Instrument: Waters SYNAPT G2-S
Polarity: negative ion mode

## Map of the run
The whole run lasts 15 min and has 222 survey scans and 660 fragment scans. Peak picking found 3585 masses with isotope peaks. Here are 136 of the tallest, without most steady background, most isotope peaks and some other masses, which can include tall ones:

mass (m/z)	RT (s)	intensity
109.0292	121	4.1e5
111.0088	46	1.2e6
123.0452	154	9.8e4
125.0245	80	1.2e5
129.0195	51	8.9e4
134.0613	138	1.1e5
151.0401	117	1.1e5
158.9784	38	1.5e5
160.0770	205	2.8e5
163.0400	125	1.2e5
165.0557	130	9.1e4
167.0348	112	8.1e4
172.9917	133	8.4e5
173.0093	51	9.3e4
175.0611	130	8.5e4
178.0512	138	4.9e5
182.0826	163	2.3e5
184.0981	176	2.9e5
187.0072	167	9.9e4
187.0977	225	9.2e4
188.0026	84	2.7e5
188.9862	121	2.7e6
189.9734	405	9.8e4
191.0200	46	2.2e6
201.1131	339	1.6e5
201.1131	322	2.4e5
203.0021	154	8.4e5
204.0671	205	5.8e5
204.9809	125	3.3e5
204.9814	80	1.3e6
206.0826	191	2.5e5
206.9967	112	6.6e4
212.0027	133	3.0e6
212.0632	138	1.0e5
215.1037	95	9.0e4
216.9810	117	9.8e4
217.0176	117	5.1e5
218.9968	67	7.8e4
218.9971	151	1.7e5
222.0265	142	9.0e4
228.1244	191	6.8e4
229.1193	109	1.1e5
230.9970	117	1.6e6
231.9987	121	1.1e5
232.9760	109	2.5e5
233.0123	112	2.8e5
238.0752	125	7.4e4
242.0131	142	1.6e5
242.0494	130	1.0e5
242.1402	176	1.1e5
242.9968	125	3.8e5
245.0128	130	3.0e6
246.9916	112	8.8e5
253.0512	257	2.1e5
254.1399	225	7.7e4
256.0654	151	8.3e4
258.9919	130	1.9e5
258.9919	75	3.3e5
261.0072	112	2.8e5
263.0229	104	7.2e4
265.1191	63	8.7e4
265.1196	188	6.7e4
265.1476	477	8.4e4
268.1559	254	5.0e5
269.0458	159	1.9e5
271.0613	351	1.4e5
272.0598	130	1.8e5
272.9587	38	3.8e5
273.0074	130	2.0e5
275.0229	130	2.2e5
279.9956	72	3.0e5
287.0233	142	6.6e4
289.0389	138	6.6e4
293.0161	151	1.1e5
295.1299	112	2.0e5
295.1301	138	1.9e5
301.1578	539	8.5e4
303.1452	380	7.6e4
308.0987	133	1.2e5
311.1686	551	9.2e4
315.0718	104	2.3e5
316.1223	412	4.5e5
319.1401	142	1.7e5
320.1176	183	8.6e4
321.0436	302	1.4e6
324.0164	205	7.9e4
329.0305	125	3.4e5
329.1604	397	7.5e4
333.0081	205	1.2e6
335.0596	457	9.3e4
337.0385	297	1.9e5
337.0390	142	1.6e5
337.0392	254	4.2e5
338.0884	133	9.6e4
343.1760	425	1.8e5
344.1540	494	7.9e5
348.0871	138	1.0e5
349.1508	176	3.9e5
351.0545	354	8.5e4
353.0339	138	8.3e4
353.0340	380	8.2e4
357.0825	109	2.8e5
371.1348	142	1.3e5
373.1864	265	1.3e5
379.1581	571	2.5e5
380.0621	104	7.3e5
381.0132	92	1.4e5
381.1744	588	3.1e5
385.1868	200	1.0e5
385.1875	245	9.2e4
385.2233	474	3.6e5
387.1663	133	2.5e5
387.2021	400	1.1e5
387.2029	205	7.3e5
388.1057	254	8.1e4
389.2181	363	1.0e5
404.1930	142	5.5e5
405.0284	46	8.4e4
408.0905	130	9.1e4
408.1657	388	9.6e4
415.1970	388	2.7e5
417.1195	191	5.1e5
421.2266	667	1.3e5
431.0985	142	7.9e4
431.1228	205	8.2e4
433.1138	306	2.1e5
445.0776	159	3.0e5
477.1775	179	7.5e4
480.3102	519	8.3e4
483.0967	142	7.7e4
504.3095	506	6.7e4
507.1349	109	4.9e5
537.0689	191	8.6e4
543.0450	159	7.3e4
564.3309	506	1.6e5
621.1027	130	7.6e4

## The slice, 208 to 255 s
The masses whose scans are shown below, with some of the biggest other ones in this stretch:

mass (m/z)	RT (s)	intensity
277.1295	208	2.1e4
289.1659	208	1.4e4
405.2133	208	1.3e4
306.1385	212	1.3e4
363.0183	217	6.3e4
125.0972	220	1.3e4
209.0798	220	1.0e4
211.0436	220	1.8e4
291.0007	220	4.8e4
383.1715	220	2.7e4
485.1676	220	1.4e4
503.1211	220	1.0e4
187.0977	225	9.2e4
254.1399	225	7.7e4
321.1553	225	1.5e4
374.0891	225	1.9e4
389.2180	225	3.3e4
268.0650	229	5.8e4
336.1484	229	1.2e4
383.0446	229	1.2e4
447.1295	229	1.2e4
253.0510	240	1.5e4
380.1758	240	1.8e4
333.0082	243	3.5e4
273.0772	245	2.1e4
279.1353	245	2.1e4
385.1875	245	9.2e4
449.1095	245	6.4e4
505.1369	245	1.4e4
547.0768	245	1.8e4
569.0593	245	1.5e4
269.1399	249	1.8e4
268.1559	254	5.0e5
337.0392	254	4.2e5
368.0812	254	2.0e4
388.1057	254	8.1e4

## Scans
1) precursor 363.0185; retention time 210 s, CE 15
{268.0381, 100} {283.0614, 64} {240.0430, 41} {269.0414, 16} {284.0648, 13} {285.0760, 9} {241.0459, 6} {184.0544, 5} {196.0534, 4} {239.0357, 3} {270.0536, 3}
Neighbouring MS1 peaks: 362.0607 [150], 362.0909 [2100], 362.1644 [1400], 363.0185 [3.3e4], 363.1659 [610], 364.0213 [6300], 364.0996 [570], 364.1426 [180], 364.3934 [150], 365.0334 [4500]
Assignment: Likely formula C16H12O8S ([M-H]-, ion C16H11O8S-). (p = 0.98).
Peak formulas, by exact mass:
283.0614 C16H11O5-

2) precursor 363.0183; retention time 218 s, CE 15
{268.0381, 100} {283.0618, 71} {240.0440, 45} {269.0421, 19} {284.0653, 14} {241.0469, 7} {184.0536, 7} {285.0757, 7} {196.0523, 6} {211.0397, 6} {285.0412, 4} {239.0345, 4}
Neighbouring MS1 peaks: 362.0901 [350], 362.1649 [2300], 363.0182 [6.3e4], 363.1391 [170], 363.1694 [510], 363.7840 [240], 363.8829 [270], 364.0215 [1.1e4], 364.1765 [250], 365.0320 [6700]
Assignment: Likely formula C16H12O8S ([M-H]-, ion C16H11O8S-). (p = 0.98).
Peak formulas, by exact mass:
211.0397 C13H7O3-
283.0618 C16H11O5-
285.0412 C15H9O6-

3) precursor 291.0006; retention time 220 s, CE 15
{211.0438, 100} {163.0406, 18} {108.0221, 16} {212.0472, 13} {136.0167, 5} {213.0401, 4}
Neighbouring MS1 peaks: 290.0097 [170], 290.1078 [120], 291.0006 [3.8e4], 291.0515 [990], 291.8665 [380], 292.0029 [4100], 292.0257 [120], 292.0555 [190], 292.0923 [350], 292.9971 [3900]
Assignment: Likely formula C10H12O6S2 ([M-H]-, ion C10H11O6S2-). (p = 1.00). Likely class: Organooxygen compounds.
Candidates for C10H12O6S2 [M-H]-, with the chance of each:
CSCCC(=O)c1ccc(O)c(OS(=O)(=O)O)c1 (in silico) (14%)
CSCCC(=O)c1ccc(OS(=O)(=O)O)c(O)c1 (in silico) (6%)
other (80%)
Peak formulas, by exact mass:
163.0406 C9H7O3-
211.0438 C10H11O3S-
213.0401 C9H9O6-

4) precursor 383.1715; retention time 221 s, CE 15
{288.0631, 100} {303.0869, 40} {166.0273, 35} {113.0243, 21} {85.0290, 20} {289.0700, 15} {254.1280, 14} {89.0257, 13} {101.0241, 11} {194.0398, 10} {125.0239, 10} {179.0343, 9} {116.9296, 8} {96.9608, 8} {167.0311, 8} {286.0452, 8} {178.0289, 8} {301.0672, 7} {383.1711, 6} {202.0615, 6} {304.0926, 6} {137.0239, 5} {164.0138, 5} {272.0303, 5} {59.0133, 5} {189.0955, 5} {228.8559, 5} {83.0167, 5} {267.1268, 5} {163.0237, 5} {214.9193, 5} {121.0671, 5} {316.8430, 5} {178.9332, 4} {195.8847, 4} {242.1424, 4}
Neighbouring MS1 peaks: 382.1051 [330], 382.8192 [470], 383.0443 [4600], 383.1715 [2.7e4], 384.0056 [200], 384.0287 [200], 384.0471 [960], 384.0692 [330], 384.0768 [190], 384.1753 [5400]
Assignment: Precursor loses C5H7NO3 to 254.1280.

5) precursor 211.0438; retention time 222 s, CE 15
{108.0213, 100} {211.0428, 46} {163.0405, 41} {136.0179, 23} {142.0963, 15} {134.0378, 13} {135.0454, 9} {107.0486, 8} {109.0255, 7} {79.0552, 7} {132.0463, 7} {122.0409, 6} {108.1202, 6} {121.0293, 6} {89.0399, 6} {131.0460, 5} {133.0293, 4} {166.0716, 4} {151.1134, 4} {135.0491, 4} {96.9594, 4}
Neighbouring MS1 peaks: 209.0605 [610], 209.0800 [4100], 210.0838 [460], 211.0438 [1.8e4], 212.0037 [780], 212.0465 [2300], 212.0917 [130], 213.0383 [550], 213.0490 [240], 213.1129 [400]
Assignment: Appears at about the same time as scan 3, whose fragments include this mass, so it may be a piece formed before the scan. From this scan alone: Likely formula C10H12O3S ([M-H]-, ion C10H11O3S-). This scan alone may not settle the call. (p = 0.72).
Peak formulas, by exact mass:
79.0552 C6H7-
89.0399 C7H5-
121.0293 C7H5O2-
133.0293 C8H5O2-
135.0454 C8H7O2-
163.0405 C9H7O3-
211.0428 C10H11O3S- (precursor)

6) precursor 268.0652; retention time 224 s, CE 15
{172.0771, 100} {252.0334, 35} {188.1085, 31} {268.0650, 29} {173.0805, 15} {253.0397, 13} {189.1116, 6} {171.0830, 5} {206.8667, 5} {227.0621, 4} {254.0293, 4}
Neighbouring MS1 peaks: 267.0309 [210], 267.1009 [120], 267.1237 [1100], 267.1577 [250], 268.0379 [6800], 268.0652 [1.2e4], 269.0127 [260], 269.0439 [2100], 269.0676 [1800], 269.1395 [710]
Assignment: Likely formula C12H15NO4S ([M-H]-, ion C12H14NO4S-). (p = 0.86).
Peak formulas, by exact mass:
171.0830 C12H11O-
172.0771 C11H10NO-
188.1085 C12H14NO-
252.0334 C11H10NO4S-
268.0650 C12H14NO4S- (precursor)

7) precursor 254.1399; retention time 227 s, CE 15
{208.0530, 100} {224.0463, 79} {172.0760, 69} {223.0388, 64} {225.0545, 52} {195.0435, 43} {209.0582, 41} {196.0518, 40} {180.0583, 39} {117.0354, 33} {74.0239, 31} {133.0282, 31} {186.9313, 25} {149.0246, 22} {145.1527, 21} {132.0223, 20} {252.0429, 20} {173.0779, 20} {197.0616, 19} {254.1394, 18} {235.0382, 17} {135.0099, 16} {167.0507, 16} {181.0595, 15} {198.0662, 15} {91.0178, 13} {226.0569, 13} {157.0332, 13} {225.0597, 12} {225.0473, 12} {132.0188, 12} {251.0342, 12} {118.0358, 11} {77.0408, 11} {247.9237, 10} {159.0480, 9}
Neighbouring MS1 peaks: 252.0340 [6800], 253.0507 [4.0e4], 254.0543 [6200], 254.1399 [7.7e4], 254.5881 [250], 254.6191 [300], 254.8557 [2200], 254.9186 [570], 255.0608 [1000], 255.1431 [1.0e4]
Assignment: Unassigned.

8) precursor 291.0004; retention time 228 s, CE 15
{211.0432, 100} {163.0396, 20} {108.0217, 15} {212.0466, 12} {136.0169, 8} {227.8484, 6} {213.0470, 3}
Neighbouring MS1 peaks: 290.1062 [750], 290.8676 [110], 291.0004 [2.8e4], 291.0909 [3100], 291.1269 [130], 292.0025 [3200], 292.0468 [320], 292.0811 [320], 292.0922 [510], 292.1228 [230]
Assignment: Likely formula C10H12O6S2 ([M-H]-, ion C10H11O6S2-). (p = 1.00). Likely class: Organooxygen compounds.
Candidates for C10H12O6S2 [M-H]-, with the chance of each:
CSCCC(=O)c1ccc(O)c(OS(=O)(=O)O)c1 (in silico) (14%)
CSCCC(=O)c1ccc(OS(=O)(=O)O)c(O)c1 (in silico) (6%)
other (80%)
Peak formulas, by exact mass:
163.0396 C9H7O3-
211.0432 C10H11O3S-

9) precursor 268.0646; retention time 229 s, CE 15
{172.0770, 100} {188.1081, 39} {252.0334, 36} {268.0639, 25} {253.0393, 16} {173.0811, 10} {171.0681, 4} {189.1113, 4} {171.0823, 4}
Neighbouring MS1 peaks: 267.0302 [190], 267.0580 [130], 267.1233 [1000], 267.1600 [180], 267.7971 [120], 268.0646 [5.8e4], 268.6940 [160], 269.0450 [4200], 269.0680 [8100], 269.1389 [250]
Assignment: Likely formula C12H15NO4S ([M-H]-, ion C12H14NO4S-). (p = 0.86).
Peak formulas, by exact mass:
172.0770 C11H10NO-
188.1081 C12H14NO-
252.0334 C11H10NO4S-
268.0639 C12H14NO4S- (precursor)

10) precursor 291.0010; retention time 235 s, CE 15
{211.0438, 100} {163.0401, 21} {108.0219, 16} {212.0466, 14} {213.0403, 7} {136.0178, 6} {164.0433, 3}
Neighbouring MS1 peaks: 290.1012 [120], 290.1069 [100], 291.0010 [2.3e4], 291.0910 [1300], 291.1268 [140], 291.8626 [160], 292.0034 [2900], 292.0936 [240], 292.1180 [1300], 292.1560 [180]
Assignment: Likely formula C10H12O6S2 ([M-H]-, ion C10H11O6S2-). (p = 1.00). Likely class: Organooxygen compounds.
Candidates for C10H12O6S2 [M-H]-, with the chance of each:
CSCCC(=O)c1ccc(O)c(OS(=O)(=O)O)c1 (in silico) (14%)
CSCCC(=O)c1ccc(OS(=O)(=O)O)c(O)c1 (in silico) (6%)
other (80%)
Peak formulas, by exact mass:
163.0401 C9H7O3-
211.0438 C10H11O3S-
213.0403 C9H9O6-

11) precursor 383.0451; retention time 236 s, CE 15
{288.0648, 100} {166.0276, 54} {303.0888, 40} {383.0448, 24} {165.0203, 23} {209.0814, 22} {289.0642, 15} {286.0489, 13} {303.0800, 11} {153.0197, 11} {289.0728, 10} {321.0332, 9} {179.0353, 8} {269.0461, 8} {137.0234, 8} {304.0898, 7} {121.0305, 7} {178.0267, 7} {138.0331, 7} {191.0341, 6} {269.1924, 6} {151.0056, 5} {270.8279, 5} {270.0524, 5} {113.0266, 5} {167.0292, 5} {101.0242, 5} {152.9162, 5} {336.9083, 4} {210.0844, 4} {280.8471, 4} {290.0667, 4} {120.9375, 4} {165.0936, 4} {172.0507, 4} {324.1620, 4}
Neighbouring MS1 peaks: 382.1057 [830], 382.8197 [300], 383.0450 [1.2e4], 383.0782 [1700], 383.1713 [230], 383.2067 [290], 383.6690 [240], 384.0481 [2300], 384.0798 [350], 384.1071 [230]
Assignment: Ion formula probably C16H15O9S-. (p = 0.60).
Peak formulas, by exact mass:
101.0242 C4H5O3-
121.0305 C7H5O2-
137.0234 C7H5O3-
153.0197 C7H5O4-
165.0203 C8H5O4-
179.0353 C9H7O4-
191.0341 C10H7O4-
269.0461 C15H9O5-
289.0728 C15H13O6-
303.0888 C16H15O6-
383.0448 C16H15O9S- (precursor)

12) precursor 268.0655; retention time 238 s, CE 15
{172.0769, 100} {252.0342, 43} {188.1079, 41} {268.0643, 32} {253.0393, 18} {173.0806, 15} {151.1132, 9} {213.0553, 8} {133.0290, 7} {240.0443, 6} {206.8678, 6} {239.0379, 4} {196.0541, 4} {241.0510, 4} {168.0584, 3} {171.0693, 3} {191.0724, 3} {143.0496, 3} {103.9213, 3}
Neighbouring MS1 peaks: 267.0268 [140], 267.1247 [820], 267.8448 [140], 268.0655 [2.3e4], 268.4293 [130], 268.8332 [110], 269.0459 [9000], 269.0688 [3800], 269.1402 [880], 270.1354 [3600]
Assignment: Likely formula C12H15NO4S ([M-H]-, ion C12H14NO4S-). (p = 0.84).
Peak formulas, by exact mass:
133.0290 C8H5O2-
172.0769 C11H10NO-
188.1079 C12H14NO-
239.0379 C11H11O4S-
252.0342 C11H10NO4S-
268.0643 C12H14NO4S- (precursor)

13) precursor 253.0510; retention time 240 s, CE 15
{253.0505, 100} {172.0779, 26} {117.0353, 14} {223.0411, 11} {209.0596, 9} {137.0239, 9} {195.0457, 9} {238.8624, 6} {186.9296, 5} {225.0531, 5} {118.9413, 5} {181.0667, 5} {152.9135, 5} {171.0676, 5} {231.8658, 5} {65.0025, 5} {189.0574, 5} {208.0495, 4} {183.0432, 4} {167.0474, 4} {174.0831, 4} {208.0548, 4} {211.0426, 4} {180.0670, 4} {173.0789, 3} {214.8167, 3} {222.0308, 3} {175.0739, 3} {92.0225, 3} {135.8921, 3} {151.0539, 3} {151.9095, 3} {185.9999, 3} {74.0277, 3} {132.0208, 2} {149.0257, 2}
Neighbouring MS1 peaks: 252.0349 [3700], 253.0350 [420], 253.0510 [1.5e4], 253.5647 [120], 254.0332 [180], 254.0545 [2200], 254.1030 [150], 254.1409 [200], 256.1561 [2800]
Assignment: The ion is C15H9O4-.

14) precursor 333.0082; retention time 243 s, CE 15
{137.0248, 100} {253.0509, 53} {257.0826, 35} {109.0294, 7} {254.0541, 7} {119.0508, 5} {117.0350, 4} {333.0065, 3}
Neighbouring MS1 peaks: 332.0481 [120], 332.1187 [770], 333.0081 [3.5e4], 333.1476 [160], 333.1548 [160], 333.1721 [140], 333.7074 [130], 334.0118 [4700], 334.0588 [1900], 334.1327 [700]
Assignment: Likely formula C15H10O7S ([M-H]-, ion C15H9O7S-). (p = 0.99).
Peak formulas, by exact mass:
137.0248 C7H5O3-
253.0509 C15H9O4-
333.0065 C15H9O7S- (precursor)

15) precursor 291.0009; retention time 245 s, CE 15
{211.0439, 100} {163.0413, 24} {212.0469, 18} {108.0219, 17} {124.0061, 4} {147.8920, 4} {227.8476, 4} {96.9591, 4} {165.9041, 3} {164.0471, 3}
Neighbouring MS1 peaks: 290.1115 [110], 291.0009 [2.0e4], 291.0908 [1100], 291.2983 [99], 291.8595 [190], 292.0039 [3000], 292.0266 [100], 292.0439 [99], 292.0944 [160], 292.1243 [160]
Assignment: Likely formula C10H12O6S2 ([M-H]-, ion C10H11O6S2-). (p = 0.98). Likely class: Organooxygen compounds.
Candidates for C10H12O6S2 [M-H]-, with the chance of each:
CSCCC(=O)c1ccc(O)c(OS(=O)(=O)O)c1 (in silico) (14%)
CSCCC(=O)c1ccc(OS(=O)(=O)O)c(O)c1 (in silico) (6%)
other (80%)
Peak formulas, by exact mass:
163.0413 C9H7O3-
211.0439 C10H11O3S-

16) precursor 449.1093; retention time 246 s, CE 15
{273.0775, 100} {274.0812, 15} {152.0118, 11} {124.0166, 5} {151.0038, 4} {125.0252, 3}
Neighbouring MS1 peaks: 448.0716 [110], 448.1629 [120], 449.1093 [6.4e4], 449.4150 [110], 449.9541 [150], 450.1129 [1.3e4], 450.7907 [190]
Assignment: Likely formula C21H22O11 ([M-H]-, ion C21H21O11-). (p = 0.97).
Peak formulas, by exact mass:
273.0775 C15H13O5-

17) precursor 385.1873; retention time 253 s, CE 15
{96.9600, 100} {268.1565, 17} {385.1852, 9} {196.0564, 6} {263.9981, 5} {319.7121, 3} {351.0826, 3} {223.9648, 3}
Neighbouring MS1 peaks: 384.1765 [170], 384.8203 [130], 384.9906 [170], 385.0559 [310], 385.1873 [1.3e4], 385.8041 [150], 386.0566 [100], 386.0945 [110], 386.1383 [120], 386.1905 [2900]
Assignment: The ion is C19H29O8-. This scan alone may not settle the call. Much of the strong signal is not assigned to this ion.

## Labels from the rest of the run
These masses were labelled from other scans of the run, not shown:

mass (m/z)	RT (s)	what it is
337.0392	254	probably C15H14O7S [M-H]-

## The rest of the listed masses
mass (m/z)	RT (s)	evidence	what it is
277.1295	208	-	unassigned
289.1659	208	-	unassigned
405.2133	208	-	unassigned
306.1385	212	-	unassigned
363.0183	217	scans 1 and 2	probably C16H12O8S [M-H]-
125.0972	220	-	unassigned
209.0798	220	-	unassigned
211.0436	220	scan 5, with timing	C10H11O3S-, probably an in-source fragment of the molecule that gives 291.0007 (C10H12O6S2)
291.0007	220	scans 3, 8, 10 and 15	probably C10H12O6S2 [M-H]-
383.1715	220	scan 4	unassigned
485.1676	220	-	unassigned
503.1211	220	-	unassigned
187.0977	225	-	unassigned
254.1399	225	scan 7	unassigned
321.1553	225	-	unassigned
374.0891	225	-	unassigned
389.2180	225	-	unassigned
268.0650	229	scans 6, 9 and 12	probably C12H15NO4S [M-H]-
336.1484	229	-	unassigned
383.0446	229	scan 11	tentatively C16H15O9S-
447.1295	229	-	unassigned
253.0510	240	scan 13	probably C15H9O4-
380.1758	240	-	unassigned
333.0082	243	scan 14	probably C15H10O7S [M-H]-
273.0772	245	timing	probably an in-source fragment of the molecule that gives 449.1095 (C21H22O11)
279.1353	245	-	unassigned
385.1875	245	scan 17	probably C19H29O8- (the spectrum may be mixed)
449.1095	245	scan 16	probably C21H22O11 [M-H]-
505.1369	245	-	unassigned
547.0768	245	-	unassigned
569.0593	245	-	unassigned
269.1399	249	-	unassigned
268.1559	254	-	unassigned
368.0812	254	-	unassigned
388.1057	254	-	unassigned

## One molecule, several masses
- At 220 s, 2 masses probably come from one molecule, C10H12O6S2: 291.0007 [M-H]- and 211.0436 fragment.
- At 245 s, 2 masses probably come from one molecule, C21H22O11: 449.1095 [M-H]- and 273.0772 fragment.